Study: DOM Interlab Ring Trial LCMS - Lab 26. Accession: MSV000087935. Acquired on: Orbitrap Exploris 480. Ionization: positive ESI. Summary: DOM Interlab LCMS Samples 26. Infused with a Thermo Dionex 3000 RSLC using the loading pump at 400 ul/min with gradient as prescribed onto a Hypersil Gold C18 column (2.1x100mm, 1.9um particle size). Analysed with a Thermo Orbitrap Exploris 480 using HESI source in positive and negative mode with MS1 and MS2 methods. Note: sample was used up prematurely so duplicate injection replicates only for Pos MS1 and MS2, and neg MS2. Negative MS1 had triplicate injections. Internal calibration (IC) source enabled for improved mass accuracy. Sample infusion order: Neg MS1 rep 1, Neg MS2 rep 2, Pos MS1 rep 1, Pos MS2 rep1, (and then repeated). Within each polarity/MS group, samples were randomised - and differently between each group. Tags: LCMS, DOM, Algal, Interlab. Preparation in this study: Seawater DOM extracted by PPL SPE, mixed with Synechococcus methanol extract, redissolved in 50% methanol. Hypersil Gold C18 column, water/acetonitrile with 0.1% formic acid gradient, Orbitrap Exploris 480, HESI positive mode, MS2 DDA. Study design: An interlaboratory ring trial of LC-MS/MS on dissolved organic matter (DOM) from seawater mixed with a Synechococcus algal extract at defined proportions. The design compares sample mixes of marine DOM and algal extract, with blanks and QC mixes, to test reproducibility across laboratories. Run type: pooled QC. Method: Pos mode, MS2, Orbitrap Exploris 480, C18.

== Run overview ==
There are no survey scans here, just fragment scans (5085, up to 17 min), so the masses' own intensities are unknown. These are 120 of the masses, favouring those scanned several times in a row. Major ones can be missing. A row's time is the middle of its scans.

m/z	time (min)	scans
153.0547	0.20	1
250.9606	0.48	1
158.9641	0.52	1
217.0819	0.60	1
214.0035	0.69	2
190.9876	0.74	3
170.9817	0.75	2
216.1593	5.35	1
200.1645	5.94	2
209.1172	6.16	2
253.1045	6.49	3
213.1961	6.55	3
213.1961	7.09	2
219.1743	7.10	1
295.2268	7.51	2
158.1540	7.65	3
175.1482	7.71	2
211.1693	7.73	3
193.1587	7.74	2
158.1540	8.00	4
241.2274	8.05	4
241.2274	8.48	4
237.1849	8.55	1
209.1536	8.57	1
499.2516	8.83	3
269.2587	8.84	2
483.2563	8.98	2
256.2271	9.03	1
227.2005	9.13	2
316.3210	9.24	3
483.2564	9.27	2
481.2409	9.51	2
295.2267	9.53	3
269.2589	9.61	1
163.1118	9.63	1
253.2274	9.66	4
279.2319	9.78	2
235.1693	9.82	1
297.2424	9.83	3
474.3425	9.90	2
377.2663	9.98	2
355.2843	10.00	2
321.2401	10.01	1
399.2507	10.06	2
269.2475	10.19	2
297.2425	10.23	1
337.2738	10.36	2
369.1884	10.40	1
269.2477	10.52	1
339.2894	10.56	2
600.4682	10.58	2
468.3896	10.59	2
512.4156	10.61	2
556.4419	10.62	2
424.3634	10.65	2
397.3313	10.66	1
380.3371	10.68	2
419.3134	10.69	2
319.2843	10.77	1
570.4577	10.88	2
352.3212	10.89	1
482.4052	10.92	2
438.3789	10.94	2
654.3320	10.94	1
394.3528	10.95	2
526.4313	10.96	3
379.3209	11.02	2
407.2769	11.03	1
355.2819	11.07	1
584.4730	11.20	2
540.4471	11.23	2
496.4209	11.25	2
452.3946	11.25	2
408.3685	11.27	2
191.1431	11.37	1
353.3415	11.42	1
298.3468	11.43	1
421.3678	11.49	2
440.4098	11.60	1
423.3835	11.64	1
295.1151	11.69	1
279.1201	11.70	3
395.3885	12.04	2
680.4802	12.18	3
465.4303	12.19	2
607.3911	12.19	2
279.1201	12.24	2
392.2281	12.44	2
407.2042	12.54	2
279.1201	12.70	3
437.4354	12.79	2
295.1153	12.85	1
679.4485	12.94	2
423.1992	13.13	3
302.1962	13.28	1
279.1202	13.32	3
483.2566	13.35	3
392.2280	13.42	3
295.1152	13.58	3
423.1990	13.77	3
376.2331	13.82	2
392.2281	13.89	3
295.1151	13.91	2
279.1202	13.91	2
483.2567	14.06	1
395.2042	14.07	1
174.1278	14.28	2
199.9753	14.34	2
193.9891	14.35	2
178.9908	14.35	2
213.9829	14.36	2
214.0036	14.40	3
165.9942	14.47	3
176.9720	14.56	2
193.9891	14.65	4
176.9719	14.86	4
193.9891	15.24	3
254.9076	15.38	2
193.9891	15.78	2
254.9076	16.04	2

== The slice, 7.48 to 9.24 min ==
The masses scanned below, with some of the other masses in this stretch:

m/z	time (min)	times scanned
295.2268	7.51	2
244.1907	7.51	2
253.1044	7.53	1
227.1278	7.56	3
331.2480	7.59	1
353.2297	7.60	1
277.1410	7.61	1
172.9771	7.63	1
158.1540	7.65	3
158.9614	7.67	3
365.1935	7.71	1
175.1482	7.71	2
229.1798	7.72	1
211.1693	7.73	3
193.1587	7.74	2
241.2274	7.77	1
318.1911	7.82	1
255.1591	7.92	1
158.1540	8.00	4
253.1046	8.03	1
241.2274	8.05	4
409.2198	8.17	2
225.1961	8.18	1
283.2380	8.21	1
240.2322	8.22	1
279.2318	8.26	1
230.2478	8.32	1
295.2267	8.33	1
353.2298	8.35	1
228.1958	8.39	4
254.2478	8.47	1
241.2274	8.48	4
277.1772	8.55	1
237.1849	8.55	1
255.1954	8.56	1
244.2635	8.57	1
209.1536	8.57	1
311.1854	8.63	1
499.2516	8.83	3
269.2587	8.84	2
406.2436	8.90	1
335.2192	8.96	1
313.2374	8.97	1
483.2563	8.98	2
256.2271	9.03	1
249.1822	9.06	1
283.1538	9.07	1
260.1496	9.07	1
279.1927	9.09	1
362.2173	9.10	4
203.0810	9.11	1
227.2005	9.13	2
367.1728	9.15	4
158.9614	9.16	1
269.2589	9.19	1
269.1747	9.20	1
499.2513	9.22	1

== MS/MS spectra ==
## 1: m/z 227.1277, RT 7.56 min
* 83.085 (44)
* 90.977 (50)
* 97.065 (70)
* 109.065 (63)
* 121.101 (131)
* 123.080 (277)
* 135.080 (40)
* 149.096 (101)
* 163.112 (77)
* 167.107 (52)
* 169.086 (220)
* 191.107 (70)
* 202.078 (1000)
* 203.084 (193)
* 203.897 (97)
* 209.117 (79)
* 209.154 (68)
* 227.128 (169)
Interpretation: Likely formula C12H18O4 ([M+H]+, ion C12H19O4+). Some main peaks are unassigned, so the spectrum may be mixed.

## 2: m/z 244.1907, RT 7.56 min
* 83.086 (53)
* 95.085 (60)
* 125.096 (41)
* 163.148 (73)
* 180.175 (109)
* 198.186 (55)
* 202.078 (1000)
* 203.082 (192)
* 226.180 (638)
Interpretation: Likely formula C13H25NO3 ([M+H]+, ion C13H26NO3+). Some main peaks are unassigned, so the spectrum may be mixed.

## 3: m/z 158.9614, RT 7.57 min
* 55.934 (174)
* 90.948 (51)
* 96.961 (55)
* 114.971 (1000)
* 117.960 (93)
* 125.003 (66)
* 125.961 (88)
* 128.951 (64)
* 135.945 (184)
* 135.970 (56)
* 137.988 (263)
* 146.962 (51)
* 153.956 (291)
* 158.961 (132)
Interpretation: Reads as salt cluster ion.

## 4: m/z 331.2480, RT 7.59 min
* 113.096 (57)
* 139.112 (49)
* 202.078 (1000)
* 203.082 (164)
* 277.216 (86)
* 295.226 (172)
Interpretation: Mass differences fit 2 H2O to 295.226. Low-mass fragments fit 113.096 C7H13O+. Formula: undetermined. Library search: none.

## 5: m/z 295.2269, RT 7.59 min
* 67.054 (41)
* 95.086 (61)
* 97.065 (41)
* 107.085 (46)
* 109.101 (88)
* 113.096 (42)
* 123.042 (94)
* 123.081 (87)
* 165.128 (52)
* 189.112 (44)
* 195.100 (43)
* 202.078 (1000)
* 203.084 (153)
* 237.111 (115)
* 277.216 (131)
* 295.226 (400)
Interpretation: Likely formula C18H30O3 ([M+H]+, ion C18H31O3+).

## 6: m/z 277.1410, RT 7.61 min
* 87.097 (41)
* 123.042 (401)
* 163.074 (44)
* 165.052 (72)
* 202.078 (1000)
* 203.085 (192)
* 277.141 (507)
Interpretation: Ion formula C14H22NaO4+; adduct and structure open. This ion alone may not settle the call.

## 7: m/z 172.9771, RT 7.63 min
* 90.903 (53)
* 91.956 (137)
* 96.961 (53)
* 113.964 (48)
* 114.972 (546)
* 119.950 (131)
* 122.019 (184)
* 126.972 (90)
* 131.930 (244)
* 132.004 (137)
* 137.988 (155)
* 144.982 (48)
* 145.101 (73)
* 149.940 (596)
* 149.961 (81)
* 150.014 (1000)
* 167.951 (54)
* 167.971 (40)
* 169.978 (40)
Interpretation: Reads as inorganic or metal-containing ion.

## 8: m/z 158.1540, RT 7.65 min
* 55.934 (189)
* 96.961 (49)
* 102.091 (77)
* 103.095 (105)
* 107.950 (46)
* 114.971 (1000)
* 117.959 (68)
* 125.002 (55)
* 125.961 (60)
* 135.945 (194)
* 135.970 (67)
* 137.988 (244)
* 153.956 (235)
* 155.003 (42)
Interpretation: Best ion formula, uncertain: C9H20NO+. Some main peaks are unassigned, so the spectrum may be mixed.

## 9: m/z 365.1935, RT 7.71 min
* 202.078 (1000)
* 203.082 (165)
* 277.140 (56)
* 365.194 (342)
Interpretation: Best ion formula, uncertain: C18H30NaO6+. This spectrum alone may not be enough to confirm it. Some main peaks are unassigned, so the spectrum may be mixed.

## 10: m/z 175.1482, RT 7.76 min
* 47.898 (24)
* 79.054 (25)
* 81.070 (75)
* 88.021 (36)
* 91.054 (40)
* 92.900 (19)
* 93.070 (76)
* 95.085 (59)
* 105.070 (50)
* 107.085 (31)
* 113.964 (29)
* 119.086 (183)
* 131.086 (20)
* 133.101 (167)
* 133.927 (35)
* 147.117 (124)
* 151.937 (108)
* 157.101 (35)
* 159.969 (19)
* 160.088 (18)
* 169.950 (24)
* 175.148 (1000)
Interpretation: Ion formula C13H19+; adduct and structure open.
Fragment ions: 175.148 C13H19+ (precursor) | 147.117 C11H15+ (loss of C2H4) | 133.101 C10H13+ (loss of C3H6) | 131.086 C10H11+ (loss of C3H8) | 119.086 C9H11+ (loss of C4H8) | 107.085 C8H11+ (loss of C5H8) | 105.070 C8H9+ (loss of C5H10) | 95.085 C7H11+ (loss of C6H8) | 93.070 C7H9+ (loss of C6H10) | 91.054 C7H7+ (loss of C6H12) | 81.070 C6H9+ (loss of C7H10) | 79.054 C6H7+ (loss of C7H12)

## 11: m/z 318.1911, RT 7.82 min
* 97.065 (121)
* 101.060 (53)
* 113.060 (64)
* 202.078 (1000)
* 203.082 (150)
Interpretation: Best ion formula, uncertain: C15H28NO6+. This spectrum alone may not be enough to confirm it. Some main peaks are unassigned, so the spectrum may be mixed.

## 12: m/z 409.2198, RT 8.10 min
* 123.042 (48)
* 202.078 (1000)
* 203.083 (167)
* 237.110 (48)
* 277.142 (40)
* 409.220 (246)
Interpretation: Ranked ion formulas (unconfirmed): C20H34NaO7+, score 0.55. The first would be C20H34O7 as [M+Na]+. Assuming C20H34NaO7+: fragment formulas: 277.142 C14H22NaO4+, 237.110 C11H18NaO4+, 123.042 C5H8NaO2+. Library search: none.

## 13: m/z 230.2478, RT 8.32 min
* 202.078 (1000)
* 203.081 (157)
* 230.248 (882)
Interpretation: Best ion formula, uncertain: C14H32NO+. Some main peaks are unassigned, so the spectrum may be mixed.

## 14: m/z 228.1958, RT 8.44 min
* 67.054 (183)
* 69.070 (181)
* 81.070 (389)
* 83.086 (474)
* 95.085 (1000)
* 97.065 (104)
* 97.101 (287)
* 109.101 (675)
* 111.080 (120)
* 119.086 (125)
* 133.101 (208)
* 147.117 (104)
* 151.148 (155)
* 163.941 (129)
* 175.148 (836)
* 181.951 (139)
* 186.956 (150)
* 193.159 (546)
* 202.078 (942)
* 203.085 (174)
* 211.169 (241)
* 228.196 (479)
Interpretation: Ion formula C13H26NO2+; adduct and structure open.
Fragment ions: 228.196 C13H26NO2+ (precursor) | 211.169 C13H23O2+ (loss of NH3) | 193.159 C13H21O+ (loss of H2O + NH3) | 175.148 C13H19+ (loss of 2 H2O + NH3) | 151.148 C11H19+ (loss of C2H7NO2) | 147.117 C11H15+ | 133.101 C10H13+ | 119.086 C9H11+ | 111.080 C7H11O+ | 109.101 C8H13+ | 97.101 C7H13+ | 97.065 C6H9O+ | 95.085 C7H11+ | 83.086 C6H11+ | 81.070 C6H9+ | 69.070 C5H9+ | 67.054 C5H7+

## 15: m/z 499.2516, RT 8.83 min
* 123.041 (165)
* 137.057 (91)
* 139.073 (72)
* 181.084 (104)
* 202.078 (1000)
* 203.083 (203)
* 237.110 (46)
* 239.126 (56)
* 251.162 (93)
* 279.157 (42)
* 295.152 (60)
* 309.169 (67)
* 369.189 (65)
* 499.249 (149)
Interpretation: Ranked ion formulas (unconfirmed): C23H40NaO10+, score 0.24. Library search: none.

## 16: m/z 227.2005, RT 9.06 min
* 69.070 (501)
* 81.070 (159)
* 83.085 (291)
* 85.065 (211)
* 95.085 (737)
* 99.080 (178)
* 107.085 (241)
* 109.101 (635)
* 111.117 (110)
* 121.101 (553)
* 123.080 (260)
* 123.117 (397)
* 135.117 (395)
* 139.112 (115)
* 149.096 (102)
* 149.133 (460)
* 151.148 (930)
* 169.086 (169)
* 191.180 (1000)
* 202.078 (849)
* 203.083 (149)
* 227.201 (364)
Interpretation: Likely formula C14H26O2 ([M+H]+, ion C14H27O2+).
Fragment ions: 227.201 C14H27O2+ (precursor) | 191.180 C14H23+ (loss of 2 H2O) | 151.148 C11H19+ (loss of C3H8O2) | 149.133 C11H17+ | 139.112 C9H15O+ (loss of C5H12O) | 123.117 C9H15+ | 121.101 C9H13+ | 111.117 C8H15+ | 109.101 C8H13+ | 107.085 C8H11+ | 99.080 C6H11O+ | 95.085 C7H11+ | 85.065 C5H9O+ | 83.085 C6H11+ | 81.070 C6H9+ | 69.070 C5H9+

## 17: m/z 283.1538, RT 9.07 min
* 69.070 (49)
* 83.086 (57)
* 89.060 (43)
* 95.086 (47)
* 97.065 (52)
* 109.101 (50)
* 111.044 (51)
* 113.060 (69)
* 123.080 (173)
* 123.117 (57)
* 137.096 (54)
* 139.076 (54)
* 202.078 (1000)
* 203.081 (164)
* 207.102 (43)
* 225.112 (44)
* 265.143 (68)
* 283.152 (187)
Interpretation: Low-mass fragments fit 139.076 C8H11O2+, 137.096 C9H13O+, 123.117 C9H15+, 113.060 C6H9O2+, 111.044 C6H7O2+, 109.101 C8H13+, 97.065 C6H9O+, 83.086 C6H11+. Formula: undetermined. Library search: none.

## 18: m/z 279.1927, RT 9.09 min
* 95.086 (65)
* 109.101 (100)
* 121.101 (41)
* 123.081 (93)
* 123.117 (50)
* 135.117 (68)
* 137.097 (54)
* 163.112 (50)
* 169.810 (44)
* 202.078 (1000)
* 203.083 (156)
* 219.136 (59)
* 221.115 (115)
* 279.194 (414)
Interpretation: Low-mass fragments fit 123.117 C9H15+, 109.101 C8H13+, 95.086 C7H11+. Formula: undetermined. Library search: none.

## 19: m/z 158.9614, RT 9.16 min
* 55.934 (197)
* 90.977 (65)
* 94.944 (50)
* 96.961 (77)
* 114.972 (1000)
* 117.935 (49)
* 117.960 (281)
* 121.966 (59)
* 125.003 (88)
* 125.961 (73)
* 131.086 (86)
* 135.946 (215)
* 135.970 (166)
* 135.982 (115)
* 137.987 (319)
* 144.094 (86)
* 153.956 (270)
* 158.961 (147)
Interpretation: Reads as salt cluster ion.

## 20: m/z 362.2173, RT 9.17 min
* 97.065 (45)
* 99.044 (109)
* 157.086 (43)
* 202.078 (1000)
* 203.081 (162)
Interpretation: Best ion formula, uncertain: C17H32NO7+. This ion alone may not settle the call. Some main peaks are unassigned, so the spectrum may be mixed.

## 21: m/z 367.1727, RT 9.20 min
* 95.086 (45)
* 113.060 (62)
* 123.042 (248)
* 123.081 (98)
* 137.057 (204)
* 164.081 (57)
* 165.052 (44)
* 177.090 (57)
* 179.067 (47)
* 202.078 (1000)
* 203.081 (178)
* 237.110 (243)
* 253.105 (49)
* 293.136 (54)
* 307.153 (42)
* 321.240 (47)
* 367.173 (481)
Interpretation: Best ion formula, uncertain: C17H28NaO7+. This scan alone may not settle the call.

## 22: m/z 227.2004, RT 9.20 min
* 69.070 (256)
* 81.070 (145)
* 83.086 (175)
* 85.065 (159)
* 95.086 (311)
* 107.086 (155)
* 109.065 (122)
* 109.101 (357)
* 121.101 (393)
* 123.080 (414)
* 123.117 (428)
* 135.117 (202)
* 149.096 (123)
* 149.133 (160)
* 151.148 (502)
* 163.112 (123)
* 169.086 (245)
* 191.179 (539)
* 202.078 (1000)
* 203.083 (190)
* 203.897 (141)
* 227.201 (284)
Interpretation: Likely formula C14H26O2 ([M+H]+, ion C14H27O2+).
Fragment ions: 227.201 C14H27O2+ (precursor) | 191.179 C14H23+ (loss of 2 H2O) | 151.148 C11H19+ (loss of C3H8O2) | 149.133 C11H17+ | 123.117 C9H15+ | 121.101 C9H13+ | 109.101 C8H13+ | 109.065 C7H9O+ | 107.086 C8H11+ | 95.086 C7H11+ | 85.065 C5H9O+ | 83.086 C6H11+ | 81.070 C6H9+ | 69.070 C5H9+

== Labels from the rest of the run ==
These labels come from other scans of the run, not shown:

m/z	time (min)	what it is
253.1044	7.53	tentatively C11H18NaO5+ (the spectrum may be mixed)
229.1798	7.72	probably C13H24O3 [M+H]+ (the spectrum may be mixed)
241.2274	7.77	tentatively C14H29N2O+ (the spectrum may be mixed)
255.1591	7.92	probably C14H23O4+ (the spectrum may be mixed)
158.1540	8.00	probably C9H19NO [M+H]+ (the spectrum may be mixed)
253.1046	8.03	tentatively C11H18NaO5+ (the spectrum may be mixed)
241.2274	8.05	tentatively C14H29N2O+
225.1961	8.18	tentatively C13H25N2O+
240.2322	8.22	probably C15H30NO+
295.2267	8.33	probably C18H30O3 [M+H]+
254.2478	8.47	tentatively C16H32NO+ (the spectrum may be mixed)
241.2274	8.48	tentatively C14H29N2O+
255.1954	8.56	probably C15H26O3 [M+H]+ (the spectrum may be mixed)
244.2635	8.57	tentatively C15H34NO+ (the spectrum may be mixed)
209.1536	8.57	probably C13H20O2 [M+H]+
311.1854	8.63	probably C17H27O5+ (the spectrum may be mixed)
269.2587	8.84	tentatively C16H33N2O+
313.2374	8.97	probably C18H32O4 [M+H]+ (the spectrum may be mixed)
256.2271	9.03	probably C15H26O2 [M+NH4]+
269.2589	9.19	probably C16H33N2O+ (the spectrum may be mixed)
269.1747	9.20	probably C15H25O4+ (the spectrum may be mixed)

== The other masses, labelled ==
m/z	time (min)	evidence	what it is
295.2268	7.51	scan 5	probably C18H30O3 [M+H]+
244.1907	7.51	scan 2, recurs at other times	probably C13H25NO3 [M+H]+ (the spectrum may be mixed) (perhaps background, or a peak's tail)
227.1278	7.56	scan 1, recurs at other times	probably C12H18O4 [M+H]+ (the spectrum may be mixed) (perhaps background, or a peak's tail)
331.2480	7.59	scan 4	unassigned
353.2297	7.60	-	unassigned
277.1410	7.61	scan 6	probably C14H22NaO4+
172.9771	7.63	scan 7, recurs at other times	probably an inorganic or metal-containing ion (perhaps background, or a peak's tail)
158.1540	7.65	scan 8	tentatively C9H20NO+ (the spectrum may be mixed)
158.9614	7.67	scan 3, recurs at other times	probably a salt cluster ion (perhaps background, or a peak's tail)
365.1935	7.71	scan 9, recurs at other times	tentatively C18H30NaO6+ (the spectrum may be mixed) (perhaps background, or a peak's tail)
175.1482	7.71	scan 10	C13H19+
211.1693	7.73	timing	probably [M+H-H2O]+ of the molecule that gives 229.1798 (C13H24O3)
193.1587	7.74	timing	probably [M+H-2H2O]+ of the molecule that gives 229.1798 (C13H24O3)
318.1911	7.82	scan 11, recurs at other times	tentatively C15H28NO6+ (the spectrum may be mixed) (perhaps background, or a peak's tail)
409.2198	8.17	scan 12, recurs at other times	unassigned (perhaps background, or a peak's tail)
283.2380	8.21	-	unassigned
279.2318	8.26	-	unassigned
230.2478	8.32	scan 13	tentatively C14H32NO+ (the spectrum may be mixed)
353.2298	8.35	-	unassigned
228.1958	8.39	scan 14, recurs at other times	C13H26NO2+ (perhaps background, or a peak's tail)
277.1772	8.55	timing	probably [M+Na]+ of the molecule that gives 255.1954 (C15H26O3)
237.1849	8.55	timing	probably [M+H-H2O]+ of the molecule that gives 255.1954 (C15H26O3)
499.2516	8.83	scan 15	unassigned
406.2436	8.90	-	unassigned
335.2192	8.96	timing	probably [M+Na]+ of the molecule that gives 313.2374 (C18H32O4)
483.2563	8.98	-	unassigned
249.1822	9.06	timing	probably [M+Na]+ of the molecule that gives 227.2005 (C14H26O2)
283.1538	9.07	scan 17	unassigned
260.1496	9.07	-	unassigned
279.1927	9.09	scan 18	unassigned
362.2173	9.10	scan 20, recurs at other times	tentatively C17H32NO7+ (the spectrum may be mixed) (perhaps background, or a peak's tail)
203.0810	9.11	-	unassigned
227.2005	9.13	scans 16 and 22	probably C14H26O2 [M+H]+
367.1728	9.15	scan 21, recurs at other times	tentatively C17H28NaO7+ (perhaps background, or a peak's tail)
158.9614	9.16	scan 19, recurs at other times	probably a salt cluster ion (perhaps background, or a peak's tail)
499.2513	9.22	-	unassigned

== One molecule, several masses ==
- At 7.72 min, 3 masses probably come from one molecule, C13H24O3: 229.1798 [M+H]+, 211.1693 [M+H-H2O]+ and 193.1587 [M+H-2H2O]+.
- At 8.56 min, 3 masses probably come from one molecule, C15H26O3: 255.1954 [M+H]+, 277.1772 [M+Na]+ and 237.1849 [M+H-H2O]+.
- At 8.97 min, 2 masses probably come from one molecule, C18H32O4: 313.2374 [M+H]+ and 335.2192 [M+Na]+.
- At 9.13 min, 2 masses probably come from one molecule, C14H26O2: 227.2005 [M+H]+ and 249.1822 [M+Na]+.